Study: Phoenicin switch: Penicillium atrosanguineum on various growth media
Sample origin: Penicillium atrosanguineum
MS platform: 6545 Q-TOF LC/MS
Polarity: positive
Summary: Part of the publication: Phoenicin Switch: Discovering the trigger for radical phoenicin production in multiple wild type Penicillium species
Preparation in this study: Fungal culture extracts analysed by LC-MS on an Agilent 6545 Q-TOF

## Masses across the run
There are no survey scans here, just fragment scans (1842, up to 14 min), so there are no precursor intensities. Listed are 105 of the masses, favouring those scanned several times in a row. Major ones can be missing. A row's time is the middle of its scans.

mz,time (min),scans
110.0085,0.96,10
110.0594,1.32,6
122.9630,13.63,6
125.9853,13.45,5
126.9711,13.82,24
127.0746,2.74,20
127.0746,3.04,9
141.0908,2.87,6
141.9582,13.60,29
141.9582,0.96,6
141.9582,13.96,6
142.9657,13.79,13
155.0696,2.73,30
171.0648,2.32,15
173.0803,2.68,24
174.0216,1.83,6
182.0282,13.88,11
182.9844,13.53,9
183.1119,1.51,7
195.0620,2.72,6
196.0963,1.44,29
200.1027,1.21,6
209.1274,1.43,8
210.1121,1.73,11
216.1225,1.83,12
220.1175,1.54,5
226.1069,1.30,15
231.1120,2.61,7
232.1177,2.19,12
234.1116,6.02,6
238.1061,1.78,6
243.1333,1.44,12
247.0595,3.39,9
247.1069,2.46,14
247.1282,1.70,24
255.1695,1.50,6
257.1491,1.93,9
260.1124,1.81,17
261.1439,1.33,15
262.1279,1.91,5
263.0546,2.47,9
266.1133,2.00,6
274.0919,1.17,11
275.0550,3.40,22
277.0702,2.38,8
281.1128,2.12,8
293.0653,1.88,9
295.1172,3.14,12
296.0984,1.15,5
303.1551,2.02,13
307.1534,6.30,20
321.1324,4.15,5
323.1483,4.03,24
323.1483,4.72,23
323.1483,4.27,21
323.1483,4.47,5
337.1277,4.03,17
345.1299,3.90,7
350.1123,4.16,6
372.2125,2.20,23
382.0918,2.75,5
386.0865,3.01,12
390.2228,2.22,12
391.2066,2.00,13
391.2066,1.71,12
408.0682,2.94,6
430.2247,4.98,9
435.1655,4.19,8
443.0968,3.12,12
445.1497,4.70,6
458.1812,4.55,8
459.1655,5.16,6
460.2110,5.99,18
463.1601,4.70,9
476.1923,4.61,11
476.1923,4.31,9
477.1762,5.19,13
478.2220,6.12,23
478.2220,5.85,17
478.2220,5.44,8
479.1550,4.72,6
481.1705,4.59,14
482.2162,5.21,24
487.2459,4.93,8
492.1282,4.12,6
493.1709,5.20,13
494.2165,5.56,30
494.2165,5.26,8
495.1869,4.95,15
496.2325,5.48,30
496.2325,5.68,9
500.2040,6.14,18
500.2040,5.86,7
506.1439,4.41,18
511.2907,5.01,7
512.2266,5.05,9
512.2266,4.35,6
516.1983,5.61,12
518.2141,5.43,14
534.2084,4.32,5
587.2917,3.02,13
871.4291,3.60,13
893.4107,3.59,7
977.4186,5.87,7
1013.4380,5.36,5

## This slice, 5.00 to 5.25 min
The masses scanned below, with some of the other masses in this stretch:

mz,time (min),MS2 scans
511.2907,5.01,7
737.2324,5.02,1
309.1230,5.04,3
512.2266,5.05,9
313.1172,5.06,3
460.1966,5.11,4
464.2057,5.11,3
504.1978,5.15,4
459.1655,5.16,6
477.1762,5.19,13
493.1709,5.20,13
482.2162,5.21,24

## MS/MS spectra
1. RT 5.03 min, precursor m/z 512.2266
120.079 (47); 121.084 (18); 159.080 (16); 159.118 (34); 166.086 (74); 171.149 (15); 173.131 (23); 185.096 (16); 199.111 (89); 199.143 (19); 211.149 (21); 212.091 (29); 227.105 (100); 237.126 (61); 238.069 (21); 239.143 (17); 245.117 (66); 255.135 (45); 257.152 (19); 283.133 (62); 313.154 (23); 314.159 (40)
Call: Likely formula C28H33NO8 ([M+H]+, ion C28H34NO8+). (p = 0.81).
Annotated peaks: 314.159 = C15H24NO6+; 313.154 = C15H23NO6+•; 283.133 = C18H19O3+; 257.152 = C17H21O2+; 245.117 = C15H17O3+; 239.143 = C17H19O+; 227.105 = C15H15O2+; 212.091 = C10H14NO4+; 211.149 = C16H19+; 199.111 = C14H15O+; 185.096 = C13H13O+; 166.086 = C9H12NO2+; 159.118 = C12H15+; 159.080 = C11H11O+

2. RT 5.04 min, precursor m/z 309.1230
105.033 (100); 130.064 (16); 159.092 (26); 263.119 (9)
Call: [M+H]+ of C18H16N2O3. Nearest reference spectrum N-Benzoyl-L-Tryptophan, OC(=O)C(Cc1c[nH]c2ccccc12)NC(=O)c1ccccc1; the fit is partial, so an isomer is as likely. Belongs to Benzene and substituted derivatives.
Annotated peaks: 263.119 = C17H15N2O+ loss of CH2O2; 159.092 = C10H11N2+; 130.064 = C9H8N+; 105.033 = C7H5O+

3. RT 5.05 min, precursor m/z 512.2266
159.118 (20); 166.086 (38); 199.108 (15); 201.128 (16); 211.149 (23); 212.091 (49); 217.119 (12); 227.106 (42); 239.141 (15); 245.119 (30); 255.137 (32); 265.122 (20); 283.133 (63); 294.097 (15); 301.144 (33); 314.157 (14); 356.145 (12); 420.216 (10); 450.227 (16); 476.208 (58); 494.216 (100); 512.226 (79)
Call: Likely formula C28H33NO8 ([M+H]+, ion C28H34NO8+). (p = 0.86).
Annotated peaks: 512.226 = C28H34NO8+ precursor; 494.216 = C28H32NO7+ loss of H2O; 476.208 = C28H30NO6+ loss of 2 H2O; 450.227 = C27H32NO5+ loss of CH2O3; 420.216 = C26H30NO4+ loss of C2H4O4; 356.145 = C17H24O8+•; 301.144 = C18H21O4+; 294.097 = C14H16NO6+; 283.133 = C18H19O3+; 265.122 = C18H17O2+; 255.137 = C17H19O2+; 245.119 = C15H17O3+; 227.106 = C15H15O2+; 212.091 = C10H14NO4+; 211.149 = C16H19+; 201.128 = C14H17O+; 166.086 = C9H12NO2+; 159.118 = C12H15+

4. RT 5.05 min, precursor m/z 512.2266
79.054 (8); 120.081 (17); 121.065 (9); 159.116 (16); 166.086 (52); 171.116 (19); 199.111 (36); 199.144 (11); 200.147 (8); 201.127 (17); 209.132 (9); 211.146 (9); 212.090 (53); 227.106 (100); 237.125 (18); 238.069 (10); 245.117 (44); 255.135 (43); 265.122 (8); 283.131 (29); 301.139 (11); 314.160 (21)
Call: Likely formula C28H33NO8 ([M+H]+, ion C28H34NO8+). (p = 0.81).
Annotated peaks: 314.160 = C15H24NO6+; 265.122 = C18H17O2+; 245.117 = C15H17O3+; 227.106 = C15H15O2+; 209.132 = C16H17+; 201.127 = C14H17O+; 199.111 = C14H15O+; 171.116 = C13H15+; 166.086 = C9H12NO2+; 159.116 = C12H15+; 121.065 = C8H9O+; 120.081 = C8H10N+; 79.054 = C6H7+

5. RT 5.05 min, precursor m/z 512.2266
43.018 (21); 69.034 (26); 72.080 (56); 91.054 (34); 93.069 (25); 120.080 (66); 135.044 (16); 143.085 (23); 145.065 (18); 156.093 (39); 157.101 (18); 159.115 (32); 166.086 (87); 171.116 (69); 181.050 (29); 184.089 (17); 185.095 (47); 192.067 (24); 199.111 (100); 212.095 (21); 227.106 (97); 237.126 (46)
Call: Ion formula probably C28H34NO8+. (p = 0.83).
Annotated peaks: 227.106 = C15H15O2+; 199.111 = C14H15O+; 192.067 = C10H10NO3+; 184.089 = C13H12O+•; 181.050 = C9H9O4+; 171.116 = C13H15+; 166.086 = C9H12NO2+; 157.101 = C12H13+; 156.093 = C12H12+•; 145.065 = C10H9O+; 143.085 = C11H11+; 135.044 = C8H7O2+; 93.069 = C7H9+; 91.054 = C7H7+; 69.034 = C4H5O+; 43.018 = C2H3O+

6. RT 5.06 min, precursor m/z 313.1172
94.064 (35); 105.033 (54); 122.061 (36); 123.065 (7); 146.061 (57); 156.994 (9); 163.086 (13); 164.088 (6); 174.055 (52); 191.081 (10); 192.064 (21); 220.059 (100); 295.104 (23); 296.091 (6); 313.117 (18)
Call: Likely formula C17H16N2O4 ([M+H]+, ion C17H17N2O4+). (p = 0.95).
Possible structures for C17H16N2O4 [M+H]+ (probability): 4-anilino-3-benzamido-4-oxobutanoic acid, O=C(O)CC(NC(=O)c1ccccc1)C(=O)Nc1ccccc1, p=10%; other, p=90%
Annotated peaks: 313.117 = C17H17N2O4+ precursor; 296.091 = C17H14NO4+ loss of NH3; 191.081 = C10H11N2O2+; 174.055 = C10H8NO2+; 163.086 = C9H11N2O+; 146.061 = C9H8NO+; 122.061 = C7H8NO+; 105.033 = C7H5O+; 94.064 = C6H8N+

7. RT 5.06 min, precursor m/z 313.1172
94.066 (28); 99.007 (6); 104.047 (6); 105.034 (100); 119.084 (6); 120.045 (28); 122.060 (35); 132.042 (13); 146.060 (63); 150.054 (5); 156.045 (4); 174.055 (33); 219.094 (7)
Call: Likely formula C17H16N2O4 ([M+H]+, ion C17H17N2O4+). (p = 0.96).
Possible structures for C17H16N2O4 [M+H]+ (probability): Nc1ccccc1C(=O)CC(NC(=O)c1ccccc1)C(=O)O (in silico), p=12%; other, p=88%
Annotated peaks: 174.055 = C10H8NO2+; 156.045 = C10H6NO+; 150.054 = C8H8NO2+; 146.060 = C9H8NO+; 122.060 = C7H8NO+; 120.045 = C7H6NO+; 105.034 = C7H5O+; 94.066 = C6H8N+

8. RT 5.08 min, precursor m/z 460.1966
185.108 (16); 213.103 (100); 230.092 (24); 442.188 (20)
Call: Likely formula C25H25N5O4 ([M+H]+, ion C25H26N5O4+). (p = 0.86). Likely class: Diazanaphthalenes.
Possible structures for C25H25N5O4 [M+H]+ (probability): CC1NC(=O)C(CC2(O)c3ccccc3N3C(=O)C(C)(C)NC32)n2c1nc1ccccc1c2=O, p=38%; CCC1NC2N(C1=O)c1ccccc1C2(O)CC1C(=O)NC(C)c2nc3ccccc3c(=O)n21 (in silico), p=13%; other, p=49%
Annotated peaks: 442.188 = C25H24N5O3+ loss of H2O; 230.092 = C12H12N3O2+; 213.103 = C13H13N2O+; 185.108 = C12H13N2+

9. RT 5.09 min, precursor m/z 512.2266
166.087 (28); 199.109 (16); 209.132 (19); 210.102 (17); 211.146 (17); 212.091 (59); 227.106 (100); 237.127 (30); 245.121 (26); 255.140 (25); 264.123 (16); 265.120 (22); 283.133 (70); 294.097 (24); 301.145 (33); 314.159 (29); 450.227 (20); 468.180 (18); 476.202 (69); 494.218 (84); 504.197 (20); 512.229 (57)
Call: Likely formula C28H33NO8 ([M+H]+, ion C28H34NO8+). (p = 0.85).
Annotated peaks: 512.229 = C28H34NO8+ precursor; 494.218 = C28H32NO7+ loss of H2O; 468.180 = C26H28O8+•; 450.227 = C27H32NO5+ loss of CH2O3; 314.159 = C15H24NO6+; 301.145 = C18H21O4+; 294.097 = C14H16NO6+; 283.133 = C18H19O3+; 264.123 = C14H18NO4+; 245.121 = C18H15N+•; 237.127 = C17H17O+; 227.106 = C15H15O2+; 212.091 = C10H14NO4+; 209.132 = C16H17+; 166.087 = C9H12NO2+

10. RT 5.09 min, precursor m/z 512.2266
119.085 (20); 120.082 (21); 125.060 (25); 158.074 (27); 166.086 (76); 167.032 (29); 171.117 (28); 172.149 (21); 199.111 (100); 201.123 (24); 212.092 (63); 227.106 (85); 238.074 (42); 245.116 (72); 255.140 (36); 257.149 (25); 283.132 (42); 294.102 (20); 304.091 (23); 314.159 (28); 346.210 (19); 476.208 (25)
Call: Likely formula C28H33NO8 ([M+H]+, ion C28H34NO8+). (p = 0.77).
Annotated peaks: 476.208 = C28H30NO6+ loss of 2 H2O; 314.159 = C15H24NO6+; 283.132 = C18H19O3+; 255.140 = C17H19O2+; 227.106 = C15H15O2+; 212.092 = C10H14NO4+; 199.111 = C14H15O+; 171.117 = C13H15+; 166.086 = C9H12NO2+; 125.060 = C7H9O2+; 120.082 = C8H10N+; 119.085 = C9H11+

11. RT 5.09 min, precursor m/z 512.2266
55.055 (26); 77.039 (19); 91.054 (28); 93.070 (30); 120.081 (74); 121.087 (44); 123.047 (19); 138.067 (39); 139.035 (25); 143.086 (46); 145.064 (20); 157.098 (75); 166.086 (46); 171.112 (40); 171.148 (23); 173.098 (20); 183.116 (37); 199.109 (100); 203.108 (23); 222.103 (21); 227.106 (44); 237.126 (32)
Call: The ion is C28H34NO8+. This scan alone may not settle the call.

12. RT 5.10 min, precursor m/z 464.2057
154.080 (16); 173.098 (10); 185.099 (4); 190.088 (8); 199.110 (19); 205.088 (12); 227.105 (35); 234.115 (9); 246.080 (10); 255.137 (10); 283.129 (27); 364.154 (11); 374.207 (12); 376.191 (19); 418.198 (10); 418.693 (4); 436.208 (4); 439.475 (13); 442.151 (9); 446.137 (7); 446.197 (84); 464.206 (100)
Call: Ion formula probably C27H30NO6+. This scan alone may not settle the call.

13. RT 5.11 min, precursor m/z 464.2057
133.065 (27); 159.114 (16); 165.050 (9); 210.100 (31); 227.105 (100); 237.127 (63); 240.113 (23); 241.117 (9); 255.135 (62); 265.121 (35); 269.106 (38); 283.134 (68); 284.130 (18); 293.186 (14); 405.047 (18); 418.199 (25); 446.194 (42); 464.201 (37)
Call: Ion formula probably C27H30NO6+. (p = 0.80).
Possible structures for C27H29NO6 [M+H]+ (probability): C=CCC12c3c4ccc(OC)c3OC1C1(CCC2C(NC(=O)Oc2ccccc2)C4)OCCO1, p=11%; COc1c(C(C)=CC(=O)NC(Cc2ccc(O)cc2)C(=O)O)cc2c3c(oc2c1C)CCCC3, p=10%; other, p=79%
Annotated peaks: 446.194 = C27H28NO5+ loss of H2O; 284.130 = C17H18NO3+; 283.134 = C18H19O3+; 269.106 = C16H15NO3+•; 265.121 = C18H17O2+; 237.127 = C17H17O+; 133.065 = C9H9O+

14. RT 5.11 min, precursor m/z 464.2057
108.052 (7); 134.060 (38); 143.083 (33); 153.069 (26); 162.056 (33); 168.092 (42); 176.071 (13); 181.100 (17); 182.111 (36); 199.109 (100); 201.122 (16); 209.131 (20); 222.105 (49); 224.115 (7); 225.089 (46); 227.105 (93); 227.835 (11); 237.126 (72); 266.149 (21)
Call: The ion is C27H30NO6+. This scan alone may not settle the call.

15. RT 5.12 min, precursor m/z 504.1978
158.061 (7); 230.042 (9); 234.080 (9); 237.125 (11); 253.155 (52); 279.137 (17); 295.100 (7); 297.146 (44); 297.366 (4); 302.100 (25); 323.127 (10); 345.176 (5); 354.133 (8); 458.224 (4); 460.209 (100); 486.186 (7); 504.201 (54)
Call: Likely formula C27H31NO7 ([M+Na]+, ion C27H31NNaO7+). (p = 0.80). Likely class: Carboxylic acids and derivatives.
Annotated peaks: 504.201 = C27H31NNaO7+ precursor; 460.209 = C26H31NNaO5+ loss of CO2; 302.100 = C14H17NNaO5+; 297.146 = C17H22NaO3+; 253.155 = C16H22NaO+; 237.125 = C15H18NaO+; 230.042 = C10H9NNaO4+; 158.061 = C10H8NO+

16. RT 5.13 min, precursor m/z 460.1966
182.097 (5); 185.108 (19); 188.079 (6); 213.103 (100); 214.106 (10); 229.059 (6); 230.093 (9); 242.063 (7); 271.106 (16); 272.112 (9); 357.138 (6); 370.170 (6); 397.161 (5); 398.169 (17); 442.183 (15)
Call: Likely formula C25H25N5O4 ([M+H]+, ion C25H26N5O4+). (p = 0.80). Likely class: Diazanaphthalenes.
Possible structures for C25H25N5O4 [M+H]+ (probability): CC1NC(=O)C(CC2(O)c3ccccc3N3C(=O)C(C)(C)NC32)n2c1nc1ccccc1c2=O, p=38%; CCC1NC2N(C1=O)c1ccccc1C2(O)CC1C(=O)NC(C)c2nc3ccccc3c(=O)n21 (in silico), p=13%; other, p=49%
Annotated peaks: 271.106 = C13H13N5O2+•; 230.093 = C12H12N3O2+; 213.103 = C13H13N2O+; 188.079 = C5H10N5O3+; 185.108 = C12H13N2+; 182.097 = C13H12N+

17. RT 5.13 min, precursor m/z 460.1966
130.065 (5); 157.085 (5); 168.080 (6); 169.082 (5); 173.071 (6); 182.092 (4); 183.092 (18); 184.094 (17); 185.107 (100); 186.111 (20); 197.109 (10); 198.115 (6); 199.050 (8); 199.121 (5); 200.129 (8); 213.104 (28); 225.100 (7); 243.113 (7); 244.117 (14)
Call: Likely formula C25H25N5O4 ([M+H]+, ion C25H26N5O4+). (p = 0.94). Likely class: Diazanaphthalenes.
Possible structures for C25H25N5O4 [M+H]+ (probability): CC1NC(=O)C(CC2(O)c3ccccc3N3C(=O)C(C)(C)NC32)n2c1nc1ccccc1c2=O, p=39%; CC1NC2N(C1=O)c1ccccc1C21CC(C)n2c(nc3ccccc3c2=O)C(C)(NC=O)O1, p=10%; CC(C)C1NC2N(C1=O)c1ccccc1C2(O)CC1C(=O)NCc2nc3ccccc3c(=O)n21 (in silico), p=5%; other, p=46%
Annotated peaks: 244.117 = C9H16N4O4+•; 243.113 = C14H15N2O2+; 213.104 = C13H13N2O+; 200.129 = C10H18NO3+; 199.050 = C11H7N2O2+; 185.107 = C12H13N2+; 183.092 = C12H11N2+; 182.092 = C8H12N3O2+; 173.071 = C10H9N2O+; 168.080 = C12H10N+; 130.065 = C9H8N+

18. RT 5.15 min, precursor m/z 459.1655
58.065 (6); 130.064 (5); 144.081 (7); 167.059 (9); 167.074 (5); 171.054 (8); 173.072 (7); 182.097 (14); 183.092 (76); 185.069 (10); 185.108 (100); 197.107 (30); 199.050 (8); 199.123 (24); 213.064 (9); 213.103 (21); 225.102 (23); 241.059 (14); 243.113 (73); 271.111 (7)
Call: Ion formula probably C25H23N4O5+. (p = 0.74).
Annotated peaks: 271.111 = C20H15O+; 243.113 = C14H15N2O2+; 225.102 = C14H13N2O+; 213.103 = C13H13N2O+; 199.123 = C13H15N2+; 199.050 = C11H7N2O2+; 197.107 = C13H13N2+; 185.108 = C12H13N2+; 185.069 = C8H11NO4+•; 183.092 = C12H11N2+; 182.097 = C13H12N+; 173.072 = C10H9N2O+; 171.054 = C10H7N2O+; 144.081 = C10H10N+; 58.065 = C3H8N+

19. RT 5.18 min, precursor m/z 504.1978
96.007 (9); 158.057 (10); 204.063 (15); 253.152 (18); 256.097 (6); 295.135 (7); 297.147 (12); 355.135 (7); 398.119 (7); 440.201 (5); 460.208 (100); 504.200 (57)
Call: Likely formula C27H31NO7 ([M+Na]+, ion C27H31NNaO7+). (p = 0.81). Likely class: Carboxylic acids and derivatives.
Annotated peaks: 504.200 = C27H31NNaO7+ precursor; 460.208 = C26H31NNaO5+ loss of CO2; 398.119 = C19H21NNaO7+; 355.135 = C24H19O3+; 256.097 = C15H14NO3+; 204.063 = C9H11NNaO3+; 158.057 = C8H9NNaO+; 96.007 = C2H3NNaO2+

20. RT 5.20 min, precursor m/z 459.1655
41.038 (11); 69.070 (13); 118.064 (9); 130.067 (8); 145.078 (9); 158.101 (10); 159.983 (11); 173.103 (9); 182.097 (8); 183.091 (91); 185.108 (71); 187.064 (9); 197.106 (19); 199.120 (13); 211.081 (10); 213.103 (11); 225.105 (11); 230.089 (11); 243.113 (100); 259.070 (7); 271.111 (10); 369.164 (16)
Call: Likely formula C25H22N4O5 ([M+H]+, ion C25H23N4O5+). (p = 0.70).
Possible structures (probability): CC(=O)c1nc2ccccc2c(=O)n1C1CC2(OC1=O)c1ccccc1N1C(=O)C(C)(C)NC12 as [M+H]+, p=18%; CC(=O)N1C2N(C(=O)C1(C)C)c1ccccc1C21CC(n2cnc3ccccc3c2=O)C(=O)O1 as [M+H]+ (in silico), p=5%; CC(=O)c1nc2ccccc2c(=O)n1C(CC1(O)c2ccccc2N2C(=O)C(C)(C)NC21)C(=O)O as [M+H-H2O]+, p=4%; other, p=73%
Annotated peaks: 271.111 = C20H15O+; 243.113 = C14H15N2O2+; 230.089 = C9H14N2O5+•; 213.103 = C13H13N2O+; 197.106 = C10H15NO3+•; 185.108 = C12H13N2+; 183.091 = C12H11N2+; 182.097 = C13H12N+; 173.103 = C6H13N4O2+; 118.064 = C8H8N+; 69.070 = C5H9+; 41.038 = C3H5+

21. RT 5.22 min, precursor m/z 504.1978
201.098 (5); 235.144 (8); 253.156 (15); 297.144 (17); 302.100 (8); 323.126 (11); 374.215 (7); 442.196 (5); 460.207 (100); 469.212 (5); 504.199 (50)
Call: The ion is C27H31NNaO7+. Another ion of the same compound would help confirm this.

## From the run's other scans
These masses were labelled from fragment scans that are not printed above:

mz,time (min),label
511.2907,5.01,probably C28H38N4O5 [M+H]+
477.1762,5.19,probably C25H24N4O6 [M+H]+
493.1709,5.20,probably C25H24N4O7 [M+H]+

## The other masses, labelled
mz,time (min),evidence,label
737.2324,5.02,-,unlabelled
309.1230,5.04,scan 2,"tentatively N-Benzoyl-L-Tryptophan or an isomer, C18H16N2O3 [M+H]+"
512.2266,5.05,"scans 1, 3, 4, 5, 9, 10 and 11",probably C28H33NO8 [M+H]+
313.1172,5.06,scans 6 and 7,probably C17H16N2O4 [M+H]+
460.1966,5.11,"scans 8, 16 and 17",probably C25H25N5O4 [M+H]+
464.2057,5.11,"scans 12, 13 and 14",tentatively C27H30NO6+
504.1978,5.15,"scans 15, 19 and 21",probably C27H31NO7 [M+Na]+
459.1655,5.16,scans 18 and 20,probably C25H22N4O5 [M+H]+
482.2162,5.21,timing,probably [M+H]+ of the molecule that gives 504.1978 (C27H31NO7)

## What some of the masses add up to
- At 5.15 min, 2 masses probably come from one molecule, C27H31NO7: 504.1978 [M+Na]+ and 482.2162 [M+H]+.